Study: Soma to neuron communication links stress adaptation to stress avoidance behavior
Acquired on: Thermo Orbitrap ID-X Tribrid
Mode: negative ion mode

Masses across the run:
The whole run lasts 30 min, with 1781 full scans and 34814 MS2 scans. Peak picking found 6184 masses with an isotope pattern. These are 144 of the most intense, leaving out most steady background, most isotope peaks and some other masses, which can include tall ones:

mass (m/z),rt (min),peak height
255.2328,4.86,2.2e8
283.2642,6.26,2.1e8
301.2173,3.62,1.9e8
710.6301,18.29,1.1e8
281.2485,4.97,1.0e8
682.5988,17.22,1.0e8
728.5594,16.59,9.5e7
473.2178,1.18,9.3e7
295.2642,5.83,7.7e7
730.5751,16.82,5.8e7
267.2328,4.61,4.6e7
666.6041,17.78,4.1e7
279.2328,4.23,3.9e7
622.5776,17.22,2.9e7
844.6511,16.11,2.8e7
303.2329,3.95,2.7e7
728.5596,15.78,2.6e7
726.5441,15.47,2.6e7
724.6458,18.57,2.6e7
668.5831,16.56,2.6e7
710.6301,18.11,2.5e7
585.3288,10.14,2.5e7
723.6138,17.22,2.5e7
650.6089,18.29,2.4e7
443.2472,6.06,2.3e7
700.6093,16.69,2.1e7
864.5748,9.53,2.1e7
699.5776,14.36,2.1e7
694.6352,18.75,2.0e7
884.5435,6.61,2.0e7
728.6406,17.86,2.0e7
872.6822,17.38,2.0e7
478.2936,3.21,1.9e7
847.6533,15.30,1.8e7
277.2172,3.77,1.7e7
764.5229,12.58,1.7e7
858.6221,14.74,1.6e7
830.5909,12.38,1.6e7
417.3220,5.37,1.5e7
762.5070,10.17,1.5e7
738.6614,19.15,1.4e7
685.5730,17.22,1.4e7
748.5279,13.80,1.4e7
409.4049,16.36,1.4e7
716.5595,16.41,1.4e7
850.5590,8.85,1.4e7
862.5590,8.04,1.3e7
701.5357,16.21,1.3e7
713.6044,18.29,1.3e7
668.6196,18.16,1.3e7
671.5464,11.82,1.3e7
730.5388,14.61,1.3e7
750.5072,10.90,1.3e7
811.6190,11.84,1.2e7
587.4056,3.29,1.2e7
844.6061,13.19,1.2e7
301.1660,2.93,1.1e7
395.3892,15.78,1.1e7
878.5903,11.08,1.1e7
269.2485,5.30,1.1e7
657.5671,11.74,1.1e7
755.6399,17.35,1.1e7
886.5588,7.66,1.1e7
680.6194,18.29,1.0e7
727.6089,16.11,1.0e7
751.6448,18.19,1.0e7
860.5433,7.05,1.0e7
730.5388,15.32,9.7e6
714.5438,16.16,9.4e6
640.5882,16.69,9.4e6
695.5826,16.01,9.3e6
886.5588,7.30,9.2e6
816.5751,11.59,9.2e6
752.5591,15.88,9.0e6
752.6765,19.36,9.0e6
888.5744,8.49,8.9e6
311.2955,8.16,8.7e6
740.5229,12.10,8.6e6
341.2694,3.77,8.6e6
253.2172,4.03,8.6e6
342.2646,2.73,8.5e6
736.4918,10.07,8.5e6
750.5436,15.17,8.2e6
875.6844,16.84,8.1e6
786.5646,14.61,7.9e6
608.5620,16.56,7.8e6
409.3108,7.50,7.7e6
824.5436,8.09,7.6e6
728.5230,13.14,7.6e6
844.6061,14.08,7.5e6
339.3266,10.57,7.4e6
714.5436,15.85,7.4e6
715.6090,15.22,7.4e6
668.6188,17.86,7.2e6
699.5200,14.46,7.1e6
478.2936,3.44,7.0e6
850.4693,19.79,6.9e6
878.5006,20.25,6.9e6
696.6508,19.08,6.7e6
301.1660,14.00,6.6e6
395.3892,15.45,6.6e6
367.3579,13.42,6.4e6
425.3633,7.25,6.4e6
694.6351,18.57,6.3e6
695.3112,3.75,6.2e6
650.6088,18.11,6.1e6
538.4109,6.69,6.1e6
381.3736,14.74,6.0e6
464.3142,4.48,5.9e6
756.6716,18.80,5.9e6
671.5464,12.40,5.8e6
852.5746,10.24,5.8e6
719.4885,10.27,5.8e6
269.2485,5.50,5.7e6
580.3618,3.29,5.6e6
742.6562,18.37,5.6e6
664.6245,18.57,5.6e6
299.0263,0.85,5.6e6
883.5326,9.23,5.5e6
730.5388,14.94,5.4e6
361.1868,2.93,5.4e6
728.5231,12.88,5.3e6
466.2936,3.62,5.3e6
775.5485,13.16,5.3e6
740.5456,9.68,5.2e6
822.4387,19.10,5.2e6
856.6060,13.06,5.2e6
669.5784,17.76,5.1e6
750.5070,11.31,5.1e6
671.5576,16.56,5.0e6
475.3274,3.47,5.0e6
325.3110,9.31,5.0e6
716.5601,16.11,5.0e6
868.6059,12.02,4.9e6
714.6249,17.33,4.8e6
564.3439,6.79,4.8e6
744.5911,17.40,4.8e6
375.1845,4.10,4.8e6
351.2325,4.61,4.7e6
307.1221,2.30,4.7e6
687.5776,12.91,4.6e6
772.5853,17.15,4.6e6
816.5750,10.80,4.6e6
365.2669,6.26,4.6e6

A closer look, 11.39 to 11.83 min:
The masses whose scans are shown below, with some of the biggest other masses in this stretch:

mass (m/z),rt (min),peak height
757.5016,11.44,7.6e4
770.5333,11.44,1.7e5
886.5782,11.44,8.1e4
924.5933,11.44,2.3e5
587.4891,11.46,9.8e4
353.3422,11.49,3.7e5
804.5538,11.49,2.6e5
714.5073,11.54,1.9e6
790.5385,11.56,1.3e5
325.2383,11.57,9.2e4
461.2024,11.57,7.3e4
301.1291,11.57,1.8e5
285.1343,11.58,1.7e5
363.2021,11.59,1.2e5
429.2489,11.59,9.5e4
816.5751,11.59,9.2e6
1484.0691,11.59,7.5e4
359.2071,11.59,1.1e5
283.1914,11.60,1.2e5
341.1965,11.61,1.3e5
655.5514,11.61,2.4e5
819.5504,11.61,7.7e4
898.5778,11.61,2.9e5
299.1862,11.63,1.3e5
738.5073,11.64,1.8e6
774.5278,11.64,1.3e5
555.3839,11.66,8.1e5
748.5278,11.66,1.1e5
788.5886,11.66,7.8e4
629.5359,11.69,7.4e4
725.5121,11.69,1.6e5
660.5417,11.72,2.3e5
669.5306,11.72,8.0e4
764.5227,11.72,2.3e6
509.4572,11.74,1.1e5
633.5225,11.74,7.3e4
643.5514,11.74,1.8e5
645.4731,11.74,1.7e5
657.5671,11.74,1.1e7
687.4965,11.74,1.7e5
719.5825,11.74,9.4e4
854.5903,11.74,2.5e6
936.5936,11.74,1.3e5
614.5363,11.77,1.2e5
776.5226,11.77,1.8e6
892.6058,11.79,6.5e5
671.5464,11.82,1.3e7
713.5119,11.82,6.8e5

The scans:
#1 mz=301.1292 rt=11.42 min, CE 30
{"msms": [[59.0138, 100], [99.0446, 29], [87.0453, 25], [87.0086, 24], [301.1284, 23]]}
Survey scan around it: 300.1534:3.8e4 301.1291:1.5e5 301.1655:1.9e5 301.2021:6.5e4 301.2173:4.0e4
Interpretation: Ion formula probably C14H21O7-. Confidence 0.87. The spectrum may be mixed.
Assigned peaks:
- 301.1284 C14H21O7- precursor
- 99.0446 C5H7O2-
- 87.0453 C4H7O2-
- 87.0086 C3H3O3-
- 59.0138 C2H3O2-

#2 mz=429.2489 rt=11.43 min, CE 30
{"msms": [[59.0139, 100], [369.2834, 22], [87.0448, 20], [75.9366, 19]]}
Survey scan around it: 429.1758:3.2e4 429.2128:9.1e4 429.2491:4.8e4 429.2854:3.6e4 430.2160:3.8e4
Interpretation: The ion is C22H37O8-. Confidence 0.90.
Assigned peaks:
- 87.0448 C4H7O2-
- 59.0139 C2H3O2-

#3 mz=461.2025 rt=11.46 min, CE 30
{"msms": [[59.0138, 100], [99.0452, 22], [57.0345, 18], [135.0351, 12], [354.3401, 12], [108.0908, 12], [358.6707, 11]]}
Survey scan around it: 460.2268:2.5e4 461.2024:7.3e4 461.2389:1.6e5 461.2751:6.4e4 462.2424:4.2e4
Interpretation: Ion formula probably C21H33O11-. Confidence 0.73. The spectrum may be mixed.
Assigned peaks:
- 99.0452 C5H7O2-
- 59.0138 C2H3O2-
- 57.0345 C3H5O-

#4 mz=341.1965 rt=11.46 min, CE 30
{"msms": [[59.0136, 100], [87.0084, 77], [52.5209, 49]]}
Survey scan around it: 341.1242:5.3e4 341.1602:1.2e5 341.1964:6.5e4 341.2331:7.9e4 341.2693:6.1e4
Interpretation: The ion is C18H29O6-. Confidence 0.99. The spectrum may be mixed.
Assigned peaks:
- 87.0084 C3H3O3-
- 59.0136 C2H3O2-

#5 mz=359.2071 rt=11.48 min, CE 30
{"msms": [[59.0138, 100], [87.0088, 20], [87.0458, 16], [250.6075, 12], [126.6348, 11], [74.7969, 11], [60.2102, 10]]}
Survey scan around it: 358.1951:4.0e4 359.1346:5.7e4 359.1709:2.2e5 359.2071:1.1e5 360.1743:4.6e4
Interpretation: The ion is C18H31O7-. Confidence 0.98. The spectrum may be mixed.
Assigned peaks:
- 87.0458 C4H7O2-
- 87.0088 C3H3O3-
- 59.0138 C2H3O2-

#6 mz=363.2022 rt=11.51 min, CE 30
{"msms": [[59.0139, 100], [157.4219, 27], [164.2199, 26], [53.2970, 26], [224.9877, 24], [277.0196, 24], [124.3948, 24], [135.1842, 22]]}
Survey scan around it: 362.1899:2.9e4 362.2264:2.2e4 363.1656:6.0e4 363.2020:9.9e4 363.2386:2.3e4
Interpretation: Ion formula probably C17H31O8-. Much of the strong signal is not assigned to this ion.

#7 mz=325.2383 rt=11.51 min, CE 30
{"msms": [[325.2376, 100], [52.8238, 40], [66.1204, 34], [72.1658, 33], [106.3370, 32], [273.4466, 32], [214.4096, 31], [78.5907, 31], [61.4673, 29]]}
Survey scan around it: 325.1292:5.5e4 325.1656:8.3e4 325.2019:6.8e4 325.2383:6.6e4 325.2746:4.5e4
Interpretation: The ion is C19H33O4-. This scan alone may not settle the call. Much of the strong signal is not assigned to this ion. The spectrum may be mixed.

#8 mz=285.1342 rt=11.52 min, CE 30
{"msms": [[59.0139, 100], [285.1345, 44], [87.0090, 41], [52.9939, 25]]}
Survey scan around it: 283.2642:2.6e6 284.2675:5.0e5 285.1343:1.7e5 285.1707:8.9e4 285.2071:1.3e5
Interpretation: The ion is C14H21O6-. Confidence 0.91.
Assigned peaks:
- 285.1345 C14H21O6- precursor
- 87.0090 C3H3O3-
- 59.0139 C2H3O2-

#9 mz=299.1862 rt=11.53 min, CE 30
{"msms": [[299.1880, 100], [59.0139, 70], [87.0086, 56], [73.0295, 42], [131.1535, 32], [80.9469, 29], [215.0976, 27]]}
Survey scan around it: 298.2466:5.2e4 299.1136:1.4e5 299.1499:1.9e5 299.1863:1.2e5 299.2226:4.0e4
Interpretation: The ion is C16H27O5-. Confidence 0.98.
Assigned peaks:
- 299.1880 C16H27O5- precursor
- 87.0086 C3H3O3-
- 73.0295 C3H5O2-
- 59.0139 C2H3O2-

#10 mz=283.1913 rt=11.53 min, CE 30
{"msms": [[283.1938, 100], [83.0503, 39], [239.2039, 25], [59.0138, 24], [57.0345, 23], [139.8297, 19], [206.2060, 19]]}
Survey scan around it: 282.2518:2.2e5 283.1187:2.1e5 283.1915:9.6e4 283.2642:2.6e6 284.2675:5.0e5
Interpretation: Ion formula probably C16H27O4-. Confidence 0.81. The spectrum may be mixed.
Assigned peaks:
- 283.1938 C16H27O4- precursor
- 83.0503 C5H7O-
- 59.0138 C2H3O2-
- 57.0345 C3H5O-

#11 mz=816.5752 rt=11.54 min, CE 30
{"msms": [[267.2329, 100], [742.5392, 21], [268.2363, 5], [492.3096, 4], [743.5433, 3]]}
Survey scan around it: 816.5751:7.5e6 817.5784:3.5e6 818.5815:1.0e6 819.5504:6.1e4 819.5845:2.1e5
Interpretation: Level 3: PC 17:1_17:1 | C42H80NO8P | [M+CH3COO]-.
Assigned peaks:
- 742.5392 C41H77NO8P- (loss of C3H6O2)
- 492.3096 C24H47NO7P-
- 267.2329 C17H31O2-

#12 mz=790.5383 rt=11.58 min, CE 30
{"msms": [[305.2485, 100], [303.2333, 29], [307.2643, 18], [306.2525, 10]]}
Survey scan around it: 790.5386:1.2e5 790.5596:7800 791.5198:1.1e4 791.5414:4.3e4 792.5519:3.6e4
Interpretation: Likely formula C45H78NO8P ([M-H]-, ion C45H77NO8P-). Confidence 0.99. Likely class: Glycerophospholipids.
Assigned peaks:
- 307.2643 C20H35O2-
- 305.2485 C20H33O2-
- 303.2333 C20H31O2-

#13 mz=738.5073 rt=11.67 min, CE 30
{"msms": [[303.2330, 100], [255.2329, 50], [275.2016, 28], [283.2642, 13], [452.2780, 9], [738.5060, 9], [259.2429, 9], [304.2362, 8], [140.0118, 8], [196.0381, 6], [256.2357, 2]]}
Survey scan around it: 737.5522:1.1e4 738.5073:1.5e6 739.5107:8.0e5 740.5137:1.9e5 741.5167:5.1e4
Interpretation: [M-H]- of PE 16:0_20:4, C41H74NO8P (rule-based lipid annotation).
Assigned peaks:
- 738.5060 C41H73NO8P- precursor
- 452.2780 C21H43NO7P-
- 303.2330 C20H31O2-
- 283.2642 C18H35O2-
- 275.2016 C18H27O2-
- 259.2429 C19H31-
- 255.2329 C16H31O2-
- 196.0381 C5H11NO5P-
- 140.0118 C2H7NO4P-

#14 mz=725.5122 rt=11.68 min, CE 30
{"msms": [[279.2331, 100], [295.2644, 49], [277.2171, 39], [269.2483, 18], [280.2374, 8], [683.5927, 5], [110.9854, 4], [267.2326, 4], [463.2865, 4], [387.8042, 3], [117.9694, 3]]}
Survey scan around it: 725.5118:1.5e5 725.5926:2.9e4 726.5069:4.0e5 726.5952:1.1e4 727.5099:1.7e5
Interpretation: Likely formula C41H75O8P ([M-H]-, ion C41H74O8P-). Confidence 0.88. Likely class: Glycerophospholipids.
Possible structures for C41H75O8P [M-H]- (probability):
- 0.45 CCCCCC=CCC=CCCCCCCCC(=O)OC(COC(=O)CCCCCCCC=CCCCCCCCCC)COP(=O)(O)OC
- 0.08 CCC=CCC=CCC=CCCCCCCCCCC(=O)OC(COC(=O)CCCCCCCCCCCCCCCC)COP(=O)(O)OC
- 0.06 CCC=CCC=CCC=CCCCCCCCC(=O)OC(COC(=O)CCCCCCCCCCCCCCCCC)COP(=O)(O)OCC
- 0.41 other
Assigned peaks:
- 295.2644 C19H35O2-
- 279.2331 C18H31O2-
- 277.2171 C18H29O2-
- 269.2483 C17H33O2-
- 267.2326 C17H31O2-
- 110.9854 CH4O4P-

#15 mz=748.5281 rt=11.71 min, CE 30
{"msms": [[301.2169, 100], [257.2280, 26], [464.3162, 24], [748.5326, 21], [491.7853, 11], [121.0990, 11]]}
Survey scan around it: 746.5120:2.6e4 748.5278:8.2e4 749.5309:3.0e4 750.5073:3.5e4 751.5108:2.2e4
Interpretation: Likely formula C43H76NO7P ([M-H]-, ion C43H75NO7P-). Confidence 0.97. Likely class: Glycerophospholipids.
Assigned peaks:
- 748.5326 C43H75NO7P- precursor
- 301.2169 C20H29O2-
- 257.2280 C19H29-

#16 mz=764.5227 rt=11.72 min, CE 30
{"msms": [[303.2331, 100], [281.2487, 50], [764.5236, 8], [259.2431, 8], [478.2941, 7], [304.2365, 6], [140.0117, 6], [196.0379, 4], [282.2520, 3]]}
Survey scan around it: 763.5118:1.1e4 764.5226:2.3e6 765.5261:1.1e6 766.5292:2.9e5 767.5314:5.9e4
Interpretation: The fragments point to phosphatidylethanolamine: PE 18:1_20:4, C43H76NO8P, [M-H]-.
Assigned peaks:
- 764.5236 C43H75NO8P- precursor
- 478.2941 C23H45NO7P-
- 303.2331 C20H31O2-
- 281.2487 C18H33O2-
- 259.2431 C19H31-
- 196.0379 C5H11NO5P-
- 140.0117 C2H7NO4P-

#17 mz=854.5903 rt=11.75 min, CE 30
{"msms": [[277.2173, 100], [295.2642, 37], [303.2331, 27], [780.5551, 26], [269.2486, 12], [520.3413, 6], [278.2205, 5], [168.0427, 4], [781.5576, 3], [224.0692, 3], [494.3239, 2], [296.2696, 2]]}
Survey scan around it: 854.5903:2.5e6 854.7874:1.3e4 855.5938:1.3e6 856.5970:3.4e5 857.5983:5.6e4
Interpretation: Fragments are those of a phosphatidylcholine. Mass fits PC 18:3_19:1, C45H82NO8P, as [M+CH3COO]-. Chain lengths come from the fragments; sn-positions and double-bond positions are open.
Assigned peaks:
- 780.5551 C44H79NO8P- (loss of C3H6O2)
- 520.3413 C26H51NO7P-
- 303.2331 C20H31O2-
- 295.2642 C19H35O2-
- 277.2173 C18H29O2-
- 269.2486 C17H33O2-

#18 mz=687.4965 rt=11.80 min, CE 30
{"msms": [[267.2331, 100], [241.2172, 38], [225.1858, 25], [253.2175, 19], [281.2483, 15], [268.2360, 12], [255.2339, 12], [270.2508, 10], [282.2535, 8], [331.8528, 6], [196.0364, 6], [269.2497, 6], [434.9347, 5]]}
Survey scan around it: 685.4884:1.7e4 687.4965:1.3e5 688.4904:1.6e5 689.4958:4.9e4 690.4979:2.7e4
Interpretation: Tentatively CCCCCCCCC=CCCCCCCCC(=O)OC(COC(=O)CCCCCCCCCCCCCC)COP(=O)(O)OCC or a related isomer (C38H73O8P, [M-H]-). Confidence 0.53. Likely class: Glycerophospholipids.
Assigned peaks:
- 281.2483 C18H33O2-
- 267.2331 C17H31O2-
- 255.2339 C16H31O2-
- 253.2175 C16H29O2-
- 241.2172 C15H29O2-
- 225.1858 C14H25O2-

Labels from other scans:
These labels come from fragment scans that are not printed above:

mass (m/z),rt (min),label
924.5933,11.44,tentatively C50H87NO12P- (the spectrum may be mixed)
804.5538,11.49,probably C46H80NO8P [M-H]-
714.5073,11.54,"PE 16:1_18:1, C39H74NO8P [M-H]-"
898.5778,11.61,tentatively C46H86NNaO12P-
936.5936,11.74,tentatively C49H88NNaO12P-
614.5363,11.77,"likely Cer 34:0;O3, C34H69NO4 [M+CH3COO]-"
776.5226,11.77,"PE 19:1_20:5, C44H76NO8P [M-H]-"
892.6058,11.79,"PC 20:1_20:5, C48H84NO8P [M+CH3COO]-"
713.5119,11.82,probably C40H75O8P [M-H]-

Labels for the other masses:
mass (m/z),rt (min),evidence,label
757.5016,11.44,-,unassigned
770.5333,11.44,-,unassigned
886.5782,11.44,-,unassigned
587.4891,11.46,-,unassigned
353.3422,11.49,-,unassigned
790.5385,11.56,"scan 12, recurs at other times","probably C45H78NO8P [M-H]- (perhaps background, or a peak's tail)"
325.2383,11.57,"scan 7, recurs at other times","probably C19H33O4- (the spectrum may be mixed) (perhaps background, or a peak's tail)"
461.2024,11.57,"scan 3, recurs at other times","tentatively C21H33O11- (the spectrum may be mixed) (perhaps background, or a peak's tail)"
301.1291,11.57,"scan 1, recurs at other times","tentatively C14H21O7- (the spectrum may be mixed) (perhaps background, or a peak's tail)"
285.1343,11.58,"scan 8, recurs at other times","C14H21O6- (perhaps background, or a peak's tail)"
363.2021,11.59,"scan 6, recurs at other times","tentatively C17H31O8- (the spectrum may be mixed) (perhaps background, or a peak's tail)"
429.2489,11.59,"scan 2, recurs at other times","C22H37O8- (perhaps background, or a peak's tail)"
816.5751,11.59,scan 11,"PC 17:1_17:1, C42H80NO8P [M+CH3COO]-"
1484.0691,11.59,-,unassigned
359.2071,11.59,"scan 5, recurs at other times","C18H31O7- (the spectrum may be mixed) (perhaps background, or a peak's tail)"
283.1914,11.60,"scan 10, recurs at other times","tentatively C16H27O4- (the spectrum may be mixed) (perhaps background, or a peak's tail)"
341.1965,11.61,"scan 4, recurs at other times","C18H29O6- (the spectrum may be mixed) (perhaps background, or a peak's tail)"
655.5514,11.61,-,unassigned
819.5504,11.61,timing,probably [M+NO3]- of the molecule that gives 816.5751 (PC 17:1_17:1)
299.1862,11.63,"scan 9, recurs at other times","C16H27O5- (perhaps background, or a peak's tail)"
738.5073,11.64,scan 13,"PE 16:0_20:4, C41H74NO8P [M-H]-"
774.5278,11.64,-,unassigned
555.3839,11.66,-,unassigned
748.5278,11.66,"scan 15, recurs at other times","probably C43H76NO7P [M-H]- (perhaps background, or a peak's tail)"
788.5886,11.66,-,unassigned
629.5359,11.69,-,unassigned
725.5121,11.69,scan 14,probably C41H75O8P [M-H]-
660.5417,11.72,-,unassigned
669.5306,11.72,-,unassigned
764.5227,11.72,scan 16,"PE 18:1_20:4, C43H76NO8P [M-H]-"
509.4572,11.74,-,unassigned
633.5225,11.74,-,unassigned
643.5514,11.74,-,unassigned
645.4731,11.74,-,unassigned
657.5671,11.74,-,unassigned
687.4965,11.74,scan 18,"tentatively CCCCCCCCC=CCCCCCCCC(=O)OC(COC(=O)CCCCCCCCCCCCCC)COP(=O)(O)OCC or an isomer, C38H73O8P [M-H]-"
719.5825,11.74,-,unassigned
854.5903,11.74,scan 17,"PC 18:3_19:1, C45H82NO8P [M+CH3COO]-"
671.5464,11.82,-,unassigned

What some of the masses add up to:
- At 11.59 min, 2 masses probably come from one molecule, PC 17:1_17:1 (C42H80NO8P): 816.5751 [M+CH3COO]- and 819.5504 [M+NO3]-.